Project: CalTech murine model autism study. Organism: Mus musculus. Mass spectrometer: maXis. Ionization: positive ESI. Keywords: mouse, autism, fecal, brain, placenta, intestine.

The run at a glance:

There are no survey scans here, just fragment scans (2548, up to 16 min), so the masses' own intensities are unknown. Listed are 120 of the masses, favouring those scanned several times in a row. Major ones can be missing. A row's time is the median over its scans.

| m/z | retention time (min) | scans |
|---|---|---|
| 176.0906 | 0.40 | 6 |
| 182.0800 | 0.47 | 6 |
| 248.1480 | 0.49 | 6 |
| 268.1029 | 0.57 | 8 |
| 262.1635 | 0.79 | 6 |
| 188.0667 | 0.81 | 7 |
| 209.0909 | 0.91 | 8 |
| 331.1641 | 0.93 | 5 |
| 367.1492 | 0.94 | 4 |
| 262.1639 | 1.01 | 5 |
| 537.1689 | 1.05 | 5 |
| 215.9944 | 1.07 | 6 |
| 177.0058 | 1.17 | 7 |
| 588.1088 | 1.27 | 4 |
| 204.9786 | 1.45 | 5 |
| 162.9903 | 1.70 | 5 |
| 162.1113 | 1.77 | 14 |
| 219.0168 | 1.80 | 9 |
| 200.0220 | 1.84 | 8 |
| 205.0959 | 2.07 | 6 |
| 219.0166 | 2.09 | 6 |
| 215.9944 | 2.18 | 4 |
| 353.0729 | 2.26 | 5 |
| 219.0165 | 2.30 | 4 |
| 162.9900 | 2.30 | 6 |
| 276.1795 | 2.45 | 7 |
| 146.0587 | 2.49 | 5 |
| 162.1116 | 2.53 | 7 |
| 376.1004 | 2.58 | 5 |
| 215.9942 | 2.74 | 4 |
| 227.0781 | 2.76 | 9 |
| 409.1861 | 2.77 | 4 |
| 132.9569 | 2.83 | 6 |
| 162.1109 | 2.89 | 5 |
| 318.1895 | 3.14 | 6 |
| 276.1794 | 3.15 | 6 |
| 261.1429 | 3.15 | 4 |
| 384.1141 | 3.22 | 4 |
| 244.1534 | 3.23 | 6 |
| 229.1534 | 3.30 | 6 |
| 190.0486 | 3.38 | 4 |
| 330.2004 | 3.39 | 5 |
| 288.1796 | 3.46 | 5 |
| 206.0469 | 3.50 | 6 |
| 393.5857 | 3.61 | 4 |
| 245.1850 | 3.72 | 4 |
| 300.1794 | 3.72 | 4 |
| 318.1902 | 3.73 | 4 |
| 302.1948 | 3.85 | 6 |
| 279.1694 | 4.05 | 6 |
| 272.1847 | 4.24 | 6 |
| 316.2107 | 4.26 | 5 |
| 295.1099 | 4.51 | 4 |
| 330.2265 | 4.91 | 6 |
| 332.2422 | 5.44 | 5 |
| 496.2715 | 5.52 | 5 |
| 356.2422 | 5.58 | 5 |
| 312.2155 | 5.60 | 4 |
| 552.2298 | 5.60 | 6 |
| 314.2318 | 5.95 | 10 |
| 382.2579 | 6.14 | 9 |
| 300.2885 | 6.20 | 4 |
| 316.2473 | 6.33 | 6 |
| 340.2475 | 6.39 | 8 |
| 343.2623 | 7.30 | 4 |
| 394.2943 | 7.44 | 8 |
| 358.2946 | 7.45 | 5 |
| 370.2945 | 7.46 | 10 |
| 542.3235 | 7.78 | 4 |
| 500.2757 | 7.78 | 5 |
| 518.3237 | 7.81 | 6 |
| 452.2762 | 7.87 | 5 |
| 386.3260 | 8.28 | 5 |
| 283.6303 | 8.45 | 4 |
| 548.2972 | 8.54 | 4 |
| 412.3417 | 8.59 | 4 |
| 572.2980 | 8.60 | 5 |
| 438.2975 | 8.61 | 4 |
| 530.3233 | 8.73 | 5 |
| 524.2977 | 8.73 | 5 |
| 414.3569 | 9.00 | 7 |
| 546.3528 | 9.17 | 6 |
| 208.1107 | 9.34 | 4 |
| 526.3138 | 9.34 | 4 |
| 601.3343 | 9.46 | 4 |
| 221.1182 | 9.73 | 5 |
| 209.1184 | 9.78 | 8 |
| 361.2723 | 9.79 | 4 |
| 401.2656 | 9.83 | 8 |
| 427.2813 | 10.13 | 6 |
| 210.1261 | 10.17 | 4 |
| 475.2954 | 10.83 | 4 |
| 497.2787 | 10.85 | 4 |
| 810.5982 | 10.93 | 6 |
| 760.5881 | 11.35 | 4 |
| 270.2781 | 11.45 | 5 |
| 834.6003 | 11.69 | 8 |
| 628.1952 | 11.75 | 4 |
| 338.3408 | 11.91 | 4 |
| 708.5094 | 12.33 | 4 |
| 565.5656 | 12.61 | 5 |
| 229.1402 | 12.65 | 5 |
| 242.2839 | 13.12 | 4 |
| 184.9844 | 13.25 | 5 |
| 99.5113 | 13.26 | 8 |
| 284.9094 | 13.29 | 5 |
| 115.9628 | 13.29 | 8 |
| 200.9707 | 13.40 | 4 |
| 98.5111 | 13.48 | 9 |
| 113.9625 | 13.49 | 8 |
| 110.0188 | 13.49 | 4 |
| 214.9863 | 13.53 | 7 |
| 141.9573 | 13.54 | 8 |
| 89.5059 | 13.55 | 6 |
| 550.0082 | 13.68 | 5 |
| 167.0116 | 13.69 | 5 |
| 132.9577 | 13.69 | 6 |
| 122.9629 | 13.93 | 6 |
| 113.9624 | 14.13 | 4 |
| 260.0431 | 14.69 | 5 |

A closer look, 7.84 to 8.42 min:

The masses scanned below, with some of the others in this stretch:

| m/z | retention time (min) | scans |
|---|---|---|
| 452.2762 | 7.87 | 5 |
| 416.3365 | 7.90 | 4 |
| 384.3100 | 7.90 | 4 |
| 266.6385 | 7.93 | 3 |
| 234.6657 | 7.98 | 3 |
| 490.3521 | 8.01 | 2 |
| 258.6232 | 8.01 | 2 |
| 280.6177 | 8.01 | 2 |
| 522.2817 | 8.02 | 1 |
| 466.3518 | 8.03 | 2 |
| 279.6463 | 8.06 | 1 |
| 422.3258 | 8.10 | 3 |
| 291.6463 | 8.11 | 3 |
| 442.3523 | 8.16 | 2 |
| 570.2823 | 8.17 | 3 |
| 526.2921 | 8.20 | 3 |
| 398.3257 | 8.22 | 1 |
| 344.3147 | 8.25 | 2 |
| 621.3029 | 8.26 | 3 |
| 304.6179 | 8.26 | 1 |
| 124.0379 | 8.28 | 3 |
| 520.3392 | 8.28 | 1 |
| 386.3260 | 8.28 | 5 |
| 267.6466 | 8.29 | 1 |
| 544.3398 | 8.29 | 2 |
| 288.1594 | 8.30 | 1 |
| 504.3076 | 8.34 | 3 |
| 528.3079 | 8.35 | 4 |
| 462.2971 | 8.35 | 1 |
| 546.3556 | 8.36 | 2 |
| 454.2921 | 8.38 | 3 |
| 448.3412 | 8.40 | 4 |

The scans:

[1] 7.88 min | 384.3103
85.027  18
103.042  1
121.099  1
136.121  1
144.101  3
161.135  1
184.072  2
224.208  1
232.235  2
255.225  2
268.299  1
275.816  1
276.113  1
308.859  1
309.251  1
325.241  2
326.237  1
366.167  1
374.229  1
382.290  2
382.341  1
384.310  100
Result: Best ion formula, uncertain: C22H42NO4+. Class: Fatty Acyls.
Annotated peaks: 384.310 C22H42NO4+ precursor; 268.299 C18H38N+ (loss of C4H4O4); 144.101 C7H14NO2+; 85.027 C4H5O2+

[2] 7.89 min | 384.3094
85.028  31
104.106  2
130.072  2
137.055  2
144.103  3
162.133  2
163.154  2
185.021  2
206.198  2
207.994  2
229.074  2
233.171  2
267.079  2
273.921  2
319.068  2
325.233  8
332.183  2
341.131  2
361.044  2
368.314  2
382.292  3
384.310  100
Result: [M+H]+ of CAR 15:1, C22H41NO4 (rule-based lipid annotation).
Annotated peaks: 384.310 C22H42NO4+ precursor; 325.233 C19H33O4+ (loss of C3H9N); 233.171 C12H25O4+ (loss of C10H17N); 104.106 C5H14NO+; 85.028 C4H5O2+

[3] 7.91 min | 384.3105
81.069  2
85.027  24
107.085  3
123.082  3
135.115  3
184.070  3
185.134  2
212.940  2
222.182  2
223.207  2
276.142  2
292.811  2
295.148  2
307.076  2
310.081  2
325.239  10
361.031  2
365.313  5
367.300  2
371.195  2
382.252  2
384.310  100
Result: Best ion formula, uncertain: C22H42NO4+. Class: Fatty Acyls.
Annotated peaks: 384.310 C22H42NO4+ precursor; 222.182 C14H24NO+ (loss of C8H18O3); 135.115 C10H15+; 107.085 C8H11+; 85.027 C4H5O2+; 81.069 C6H9+

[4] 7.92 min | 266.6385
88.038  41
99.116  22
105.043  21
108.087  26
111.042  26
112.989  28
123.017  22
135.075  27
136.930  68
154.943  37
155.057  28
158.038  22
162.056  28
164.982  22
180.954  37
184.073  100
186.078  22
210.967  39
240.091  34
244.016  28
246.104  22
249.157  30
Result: Not annotated.

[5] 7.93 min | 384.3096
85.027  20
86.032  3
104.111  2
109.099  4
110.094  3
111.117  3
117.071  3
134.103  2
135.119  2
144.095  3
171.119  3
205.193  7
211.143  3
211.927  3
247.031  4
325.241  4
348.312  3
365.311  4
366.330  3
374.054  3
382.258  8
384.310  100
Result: Best ion formula, uncertain: C22H42NO4+.

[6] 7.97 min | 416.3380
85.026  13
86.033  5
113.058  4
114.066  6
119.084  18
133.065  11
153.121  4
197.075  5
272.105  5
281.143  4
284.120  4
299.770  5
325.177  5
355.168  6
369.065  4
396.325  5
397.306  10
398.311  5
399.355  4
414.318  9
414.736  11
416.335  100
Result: Best ion formula, uncertain: C23H46NO5+. This scan alone may not settle the call.

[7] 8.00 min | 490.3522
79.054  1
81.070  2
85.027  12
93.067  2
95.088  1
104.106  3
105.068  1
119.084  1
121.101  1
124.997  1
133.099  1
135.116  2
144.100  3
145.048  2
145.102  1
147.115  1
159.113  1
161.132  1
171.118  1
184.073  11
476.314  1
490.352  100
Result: Fragments with one fitting formula: 161.132 C12H17+, 135.116 C10H15+, 121.101 C9H13+, 104.106 C5H14NO+, 81.070 C6H9+, 79.054 C6H7+.

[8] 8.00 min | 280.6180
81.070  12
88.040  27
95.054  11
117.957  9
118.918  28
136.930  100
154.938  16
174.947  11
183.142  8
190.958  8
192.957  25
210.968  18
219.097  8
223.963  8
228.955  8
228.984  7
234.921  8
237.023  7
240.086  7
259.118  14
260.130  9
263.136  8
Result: Unassigned.

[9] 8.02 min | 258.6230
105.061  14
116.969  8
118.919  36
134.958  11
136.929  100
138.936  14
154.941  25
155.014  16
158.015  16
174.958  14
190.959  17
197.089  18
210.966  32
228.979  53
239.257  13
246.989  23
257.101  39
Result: Reads as inorganic or metal-containing ion. This scan alone may not settle the call.

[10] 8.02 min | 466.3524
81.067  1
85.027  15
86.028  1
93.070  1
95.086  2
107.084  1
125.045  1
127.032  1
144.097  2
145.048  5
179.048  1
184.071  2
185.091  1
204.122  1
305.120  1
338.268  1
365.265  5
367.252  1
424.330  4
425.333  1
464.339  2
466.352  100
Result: Best ion formula, uncertain: C27H48NO5+. This scan alone may not settle the call.
Annotated peaks: 466.352 C27H48NO5+ precursor; 365.265 C22H37O4+ (loss of C5H11NO); 338.268 C20H36NO3+ (loss of C7H12O2); 204.122 C9H18NO4+; 179.048 C13H7O+; 145.048 C6H9O4+; 125.045 C3H9O5+; 107.084 C8H11+; 95.086 C7H11+; 93.070 C7H9+; 85.027 C4H5O2+

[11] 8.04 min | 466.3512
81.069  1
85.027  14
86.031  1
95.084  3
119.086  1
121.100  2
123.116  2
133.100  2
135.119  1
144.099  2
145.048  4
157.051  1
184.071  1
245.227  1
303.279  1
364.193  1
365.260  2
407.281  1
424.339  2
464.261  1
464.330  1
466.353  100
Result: [M+H]+ of CAR 20:3;O, C27H47NO5 (rule-based lipid annotation). The places of the oxygens and of any double bond are not determined.
Annotated peaks: 466.353 C27H48NO5+ precursor; 424.339 C25H46NO4+ (loss of C2H2O); 145.048 C6H9O4+; 133.100 C10H13+; 123.116 C9H15+; 121.100 C9H13+; 119.086 C9H11+; 95.084 C7H11+; 85.027 C4H5O2+; 81.069 C6H9+

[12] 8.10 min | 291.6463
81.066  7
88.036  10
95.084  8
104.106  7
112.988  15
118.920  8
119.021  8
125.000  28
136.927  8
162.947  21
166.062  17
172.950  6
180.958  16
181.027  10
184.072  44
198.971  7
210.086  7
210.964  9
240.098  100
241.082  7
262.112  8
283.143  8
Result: No confident match or formula.

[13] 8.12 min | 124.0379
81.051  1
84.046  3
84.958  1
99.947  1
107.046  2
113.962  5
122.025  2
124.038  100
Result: Best ion formula, uncertain: C6H6NO2+. This scan alone may not settle the call.

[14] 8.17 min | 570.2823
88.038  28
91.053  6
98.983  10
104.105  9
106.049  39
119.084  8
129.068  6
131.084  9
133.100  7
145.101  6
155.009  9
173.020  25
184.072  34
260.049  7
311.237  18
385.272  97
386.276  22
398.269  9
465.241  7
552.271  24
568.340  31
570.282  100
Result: Tentatively the lipid LPS 22:6 (C28H44NO9P, [M+H]+).
Annotated peaks: 570.282 C28H45NO9P+ precursor; 552.271 C28H43NO8P+ (loss of H2O); 398.269 C25H36NO3+ (loss of C3H9O6P); 311.237 C22H31O+; 184.072 C5H15NO4P+; 173.020 C3H10O6P+; 155.009 C3H8O5P+; 145.101 C11H13+; 133.100 C10H13+; 131.084 C10H11+; 129.068 C10H9+; 119.084 C9H11+; 106.049 C3H8NO3+; 104.105 C5H14NO+; 98.983 H4O4P+; 91.053 C7H7+; 88.038 C3H6NO2+

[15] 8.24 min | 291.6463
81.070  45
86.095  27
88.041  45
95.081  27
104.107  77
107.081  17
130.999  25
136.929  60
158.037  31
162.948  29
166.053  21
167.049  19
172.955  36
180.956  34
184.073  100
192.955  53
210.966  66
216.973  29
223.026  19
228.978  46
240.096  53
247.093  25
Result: Fragments with one fitting formula: 86.095 C5H12N+, 81.070 C6H9+.

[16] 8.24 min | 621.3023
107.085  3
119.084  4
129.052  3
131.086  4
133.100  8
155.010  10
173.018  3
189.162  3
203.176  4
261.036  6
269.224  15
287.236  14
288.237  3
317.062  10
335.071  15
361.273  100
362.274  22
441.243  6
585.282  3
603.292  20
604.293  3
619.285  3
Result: Probably LPI 20:4, C29H49O12P, as [M+H]+.
Annotated peaks: 603.292 C29H48O11P+ (loss of H2O); 441.243 C23H37O8+ (loss of C6H13O4P); 361.273 C23H37O3+; 287.236 C20H31O+; 269.224 C20H29+; 155.010 C3H8O5P+; 133.100 C10H13+; 131.086 C10H11+

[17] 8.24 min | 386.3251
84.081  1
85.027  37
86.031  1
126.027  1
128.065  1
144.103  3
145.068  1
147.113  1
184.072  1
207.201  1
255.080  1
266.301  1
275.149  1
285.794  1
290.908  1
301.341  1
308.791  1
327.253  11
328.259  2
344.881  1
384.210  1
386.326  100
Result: Best ion formula, uncertain: C22H44NO4+. This scan alone may not settle the call.
Annotated peaks: 386.326 C22H44NO4+ precursor; 327.253 C19H35O4+ (loss of C3H9N); 85.027 C4H5O2+

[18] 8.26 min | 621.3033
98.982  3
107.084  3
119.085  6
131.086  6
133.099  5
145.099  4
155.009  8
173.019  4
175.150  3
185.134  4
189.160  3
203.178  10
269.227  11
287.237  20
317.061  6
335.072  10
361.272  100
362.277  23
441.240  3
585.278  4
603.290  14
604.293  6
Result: Probably LPI 20:4, C29H49O12P, as [M+H]+.
Annotated peaks: 603.290 C29H48O11P+ (loss of H2O); 361.272 C23H37O3+; 287.237 C20H31O+; 269.227 C20H29+; 203.178 C15H23+; 173.019 C3H10O6P+; 155.009 C3H8O5P+; 133.099 C10H13+; 119.085 C9H11+

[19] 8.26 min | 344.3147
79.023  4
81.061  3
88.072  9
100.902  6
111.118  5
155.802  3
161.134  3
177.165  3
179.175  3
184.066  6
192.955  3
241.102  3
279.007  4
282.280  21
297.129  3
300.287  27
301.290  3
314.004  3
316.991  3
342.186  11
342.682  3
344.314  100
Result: The ion is C20H42NO3+.

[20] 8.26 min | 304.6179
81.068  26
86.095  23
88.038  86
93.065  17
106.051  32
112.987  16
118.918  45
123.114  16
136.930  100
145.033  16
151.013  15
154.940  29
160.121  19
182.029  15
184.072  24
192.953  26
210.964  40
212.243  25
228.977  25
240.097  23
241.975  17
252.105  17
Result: Fragments with one fitting formula: 88.038 C3H6NO2+, 86.095 C5H12N+.

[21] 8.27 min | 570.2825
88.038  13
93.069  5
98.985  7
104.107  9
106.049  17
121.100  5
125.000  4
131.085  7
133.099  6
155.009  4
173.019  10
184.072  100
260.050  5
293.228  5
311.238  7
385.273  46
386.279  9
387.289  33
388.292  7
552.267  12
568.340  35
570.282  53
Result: Tentatively the lipid LPS 22:6 (C28H44NO9P, [M+H]+).
Annotated peaks: 570.282 C28H45NO9P+ precursor; 552.267 C28H43NO8P+ (loss of H2O); 387.289 C25H39O3+ (loss of C3H6NO6P); 385.273 C25H37O3+ (loss of C3H8NO6P); 293.228 C15H33O5+; 260.050 C6H15NO8P+; 184.072 C5H15NO4P+; 173.019 C3H10O6P+; 155.009 C3H8O5P+; 131.085 C10H11+; 125.000 C2H6O4P+; 121.100 C9H13+; 106.049 C3H8NO3+; 104.107 C5H14NO+; 98.985 H4O4P+; 93.069 C7H9+; 88.038 C3H6NO2+

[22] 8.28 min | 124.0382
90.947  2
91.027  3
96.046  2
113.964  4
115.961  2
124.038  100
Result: Best ion formula, uncertain: C6H6NO2+.

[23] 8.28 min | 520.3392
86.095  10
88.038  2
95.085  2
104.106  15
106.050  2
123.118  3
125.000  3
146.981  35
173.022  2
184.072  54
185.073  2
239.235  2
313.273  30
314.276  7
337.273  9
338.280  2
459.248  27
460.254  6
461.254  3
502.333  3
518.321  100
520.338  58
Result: The ion is C26H51NO7P+.

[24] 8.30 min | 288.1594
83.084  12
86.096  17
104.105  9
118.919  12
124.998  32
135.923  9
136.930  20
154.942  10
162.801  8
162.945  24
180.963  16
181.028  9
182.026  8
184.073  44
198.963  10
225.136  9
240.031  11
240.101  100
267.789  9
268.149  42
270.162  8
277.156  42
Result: Fragments with one fitting formula: 86.096 C5H12N+.

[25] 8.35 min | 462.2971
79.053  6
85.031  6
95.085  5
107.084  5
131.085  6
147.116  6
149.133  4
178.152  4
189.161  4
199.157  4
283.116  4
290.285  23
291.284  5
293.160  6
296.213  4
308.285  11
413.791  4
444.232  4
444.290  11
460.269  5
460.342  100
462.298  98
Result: Best ion formula, uncertain: C23H45NO6P+. This scan alone may not settle the call.

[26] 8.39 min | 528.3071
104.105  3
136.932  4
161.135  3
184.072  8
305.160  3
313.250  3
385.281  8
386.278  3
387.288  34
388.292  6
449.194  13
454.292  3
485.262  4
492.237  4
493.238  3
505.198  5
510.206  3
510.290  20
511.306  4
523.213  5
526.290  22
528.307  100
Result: Best ion formula, uncertain: C27H47NO7P+. Class: Glycerophospholipids.
Annotated peaks: 528.307 C27H47NO7P+ precursor; 510.290 C27H45NO6P+ (loss of H2O); 485.262 C25H42O7P+ (loss of C2H5N); 387.288 C25H39O3+ (loss of C2H8NO4P); 386.278 C21H41NO3P+ (loss of C6H6O4); 385.281 C22H42O3P+ (loss of C5H5NO4); 313.250 C22H33O+; 184.072 C5H15NO4P+; 104.105 C5H14NO+

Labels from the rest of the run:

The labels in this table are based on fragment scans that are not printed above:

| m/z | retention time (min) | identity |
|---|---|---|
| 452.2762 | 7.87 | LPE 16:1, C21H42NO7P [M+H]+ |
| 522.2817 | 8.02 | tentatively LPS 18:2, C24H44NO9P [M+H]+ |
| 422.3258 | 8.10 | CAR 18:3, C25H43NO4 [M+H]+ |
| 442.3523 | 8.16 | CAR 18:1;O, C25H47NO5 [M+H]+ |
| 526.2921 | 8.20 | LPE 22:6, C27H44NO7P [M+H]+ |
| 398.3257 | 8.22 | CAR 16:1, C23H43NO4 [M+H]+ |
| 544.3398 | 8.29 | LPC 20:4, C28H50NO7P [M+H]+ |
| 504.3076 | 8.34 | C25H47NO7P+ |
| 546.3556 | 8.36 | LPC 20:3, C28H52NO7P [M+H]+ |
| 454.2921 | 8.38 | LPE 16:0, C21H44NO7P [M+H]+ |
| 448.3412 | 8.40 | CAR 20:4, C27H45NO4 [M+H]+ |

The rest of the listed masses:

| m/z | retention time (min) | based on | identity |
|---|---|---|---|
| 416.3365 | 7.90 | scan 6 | tentatively C23H46NO5+ |
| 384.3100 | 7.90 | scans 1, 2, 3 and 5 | CAR 15:1, C22H41NO4 [M+H]+ |
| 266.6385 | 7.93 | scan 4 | unknown |
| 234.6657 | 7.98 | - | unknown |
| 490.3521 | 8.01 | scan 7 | unknown |
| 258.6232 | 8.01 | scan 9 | probably an inorganic or metal-containing ion |
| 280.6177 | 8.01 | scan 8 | unknown |
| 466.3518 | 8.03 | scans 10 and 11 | CAR 20:3;O, C27H47NO5 [M+H]+ |
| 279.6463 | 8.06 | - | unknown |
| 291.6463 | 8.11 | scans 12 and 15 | unknown |
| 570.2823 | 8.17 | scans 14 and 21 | tentatively LPS 22:6, C28H44NO9P [M+H]+ |
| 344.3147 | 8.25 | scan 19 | probably C20H42NO3+ |
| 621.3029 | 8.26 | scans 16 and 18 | likely LPI 20:4, C29H49O12P [M+H]+ |
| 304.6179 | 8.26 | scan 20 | unknown |
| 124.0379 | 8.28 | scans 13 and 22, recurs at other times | tentatively C6H6NO2+ (perhaps background, or a peak's tail) |
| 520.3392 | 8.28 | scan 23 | probably C26H51NO7P+ |
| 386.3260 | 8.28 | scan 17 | tentatively C22H44NO4+ |
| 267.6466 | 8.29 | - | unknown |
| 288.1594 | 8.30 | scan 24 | unknown |
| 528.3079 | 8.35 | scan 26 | tentatively C27H47NO7P+ |
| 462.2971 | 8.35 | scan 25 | tentatively C23H45NO6P+ |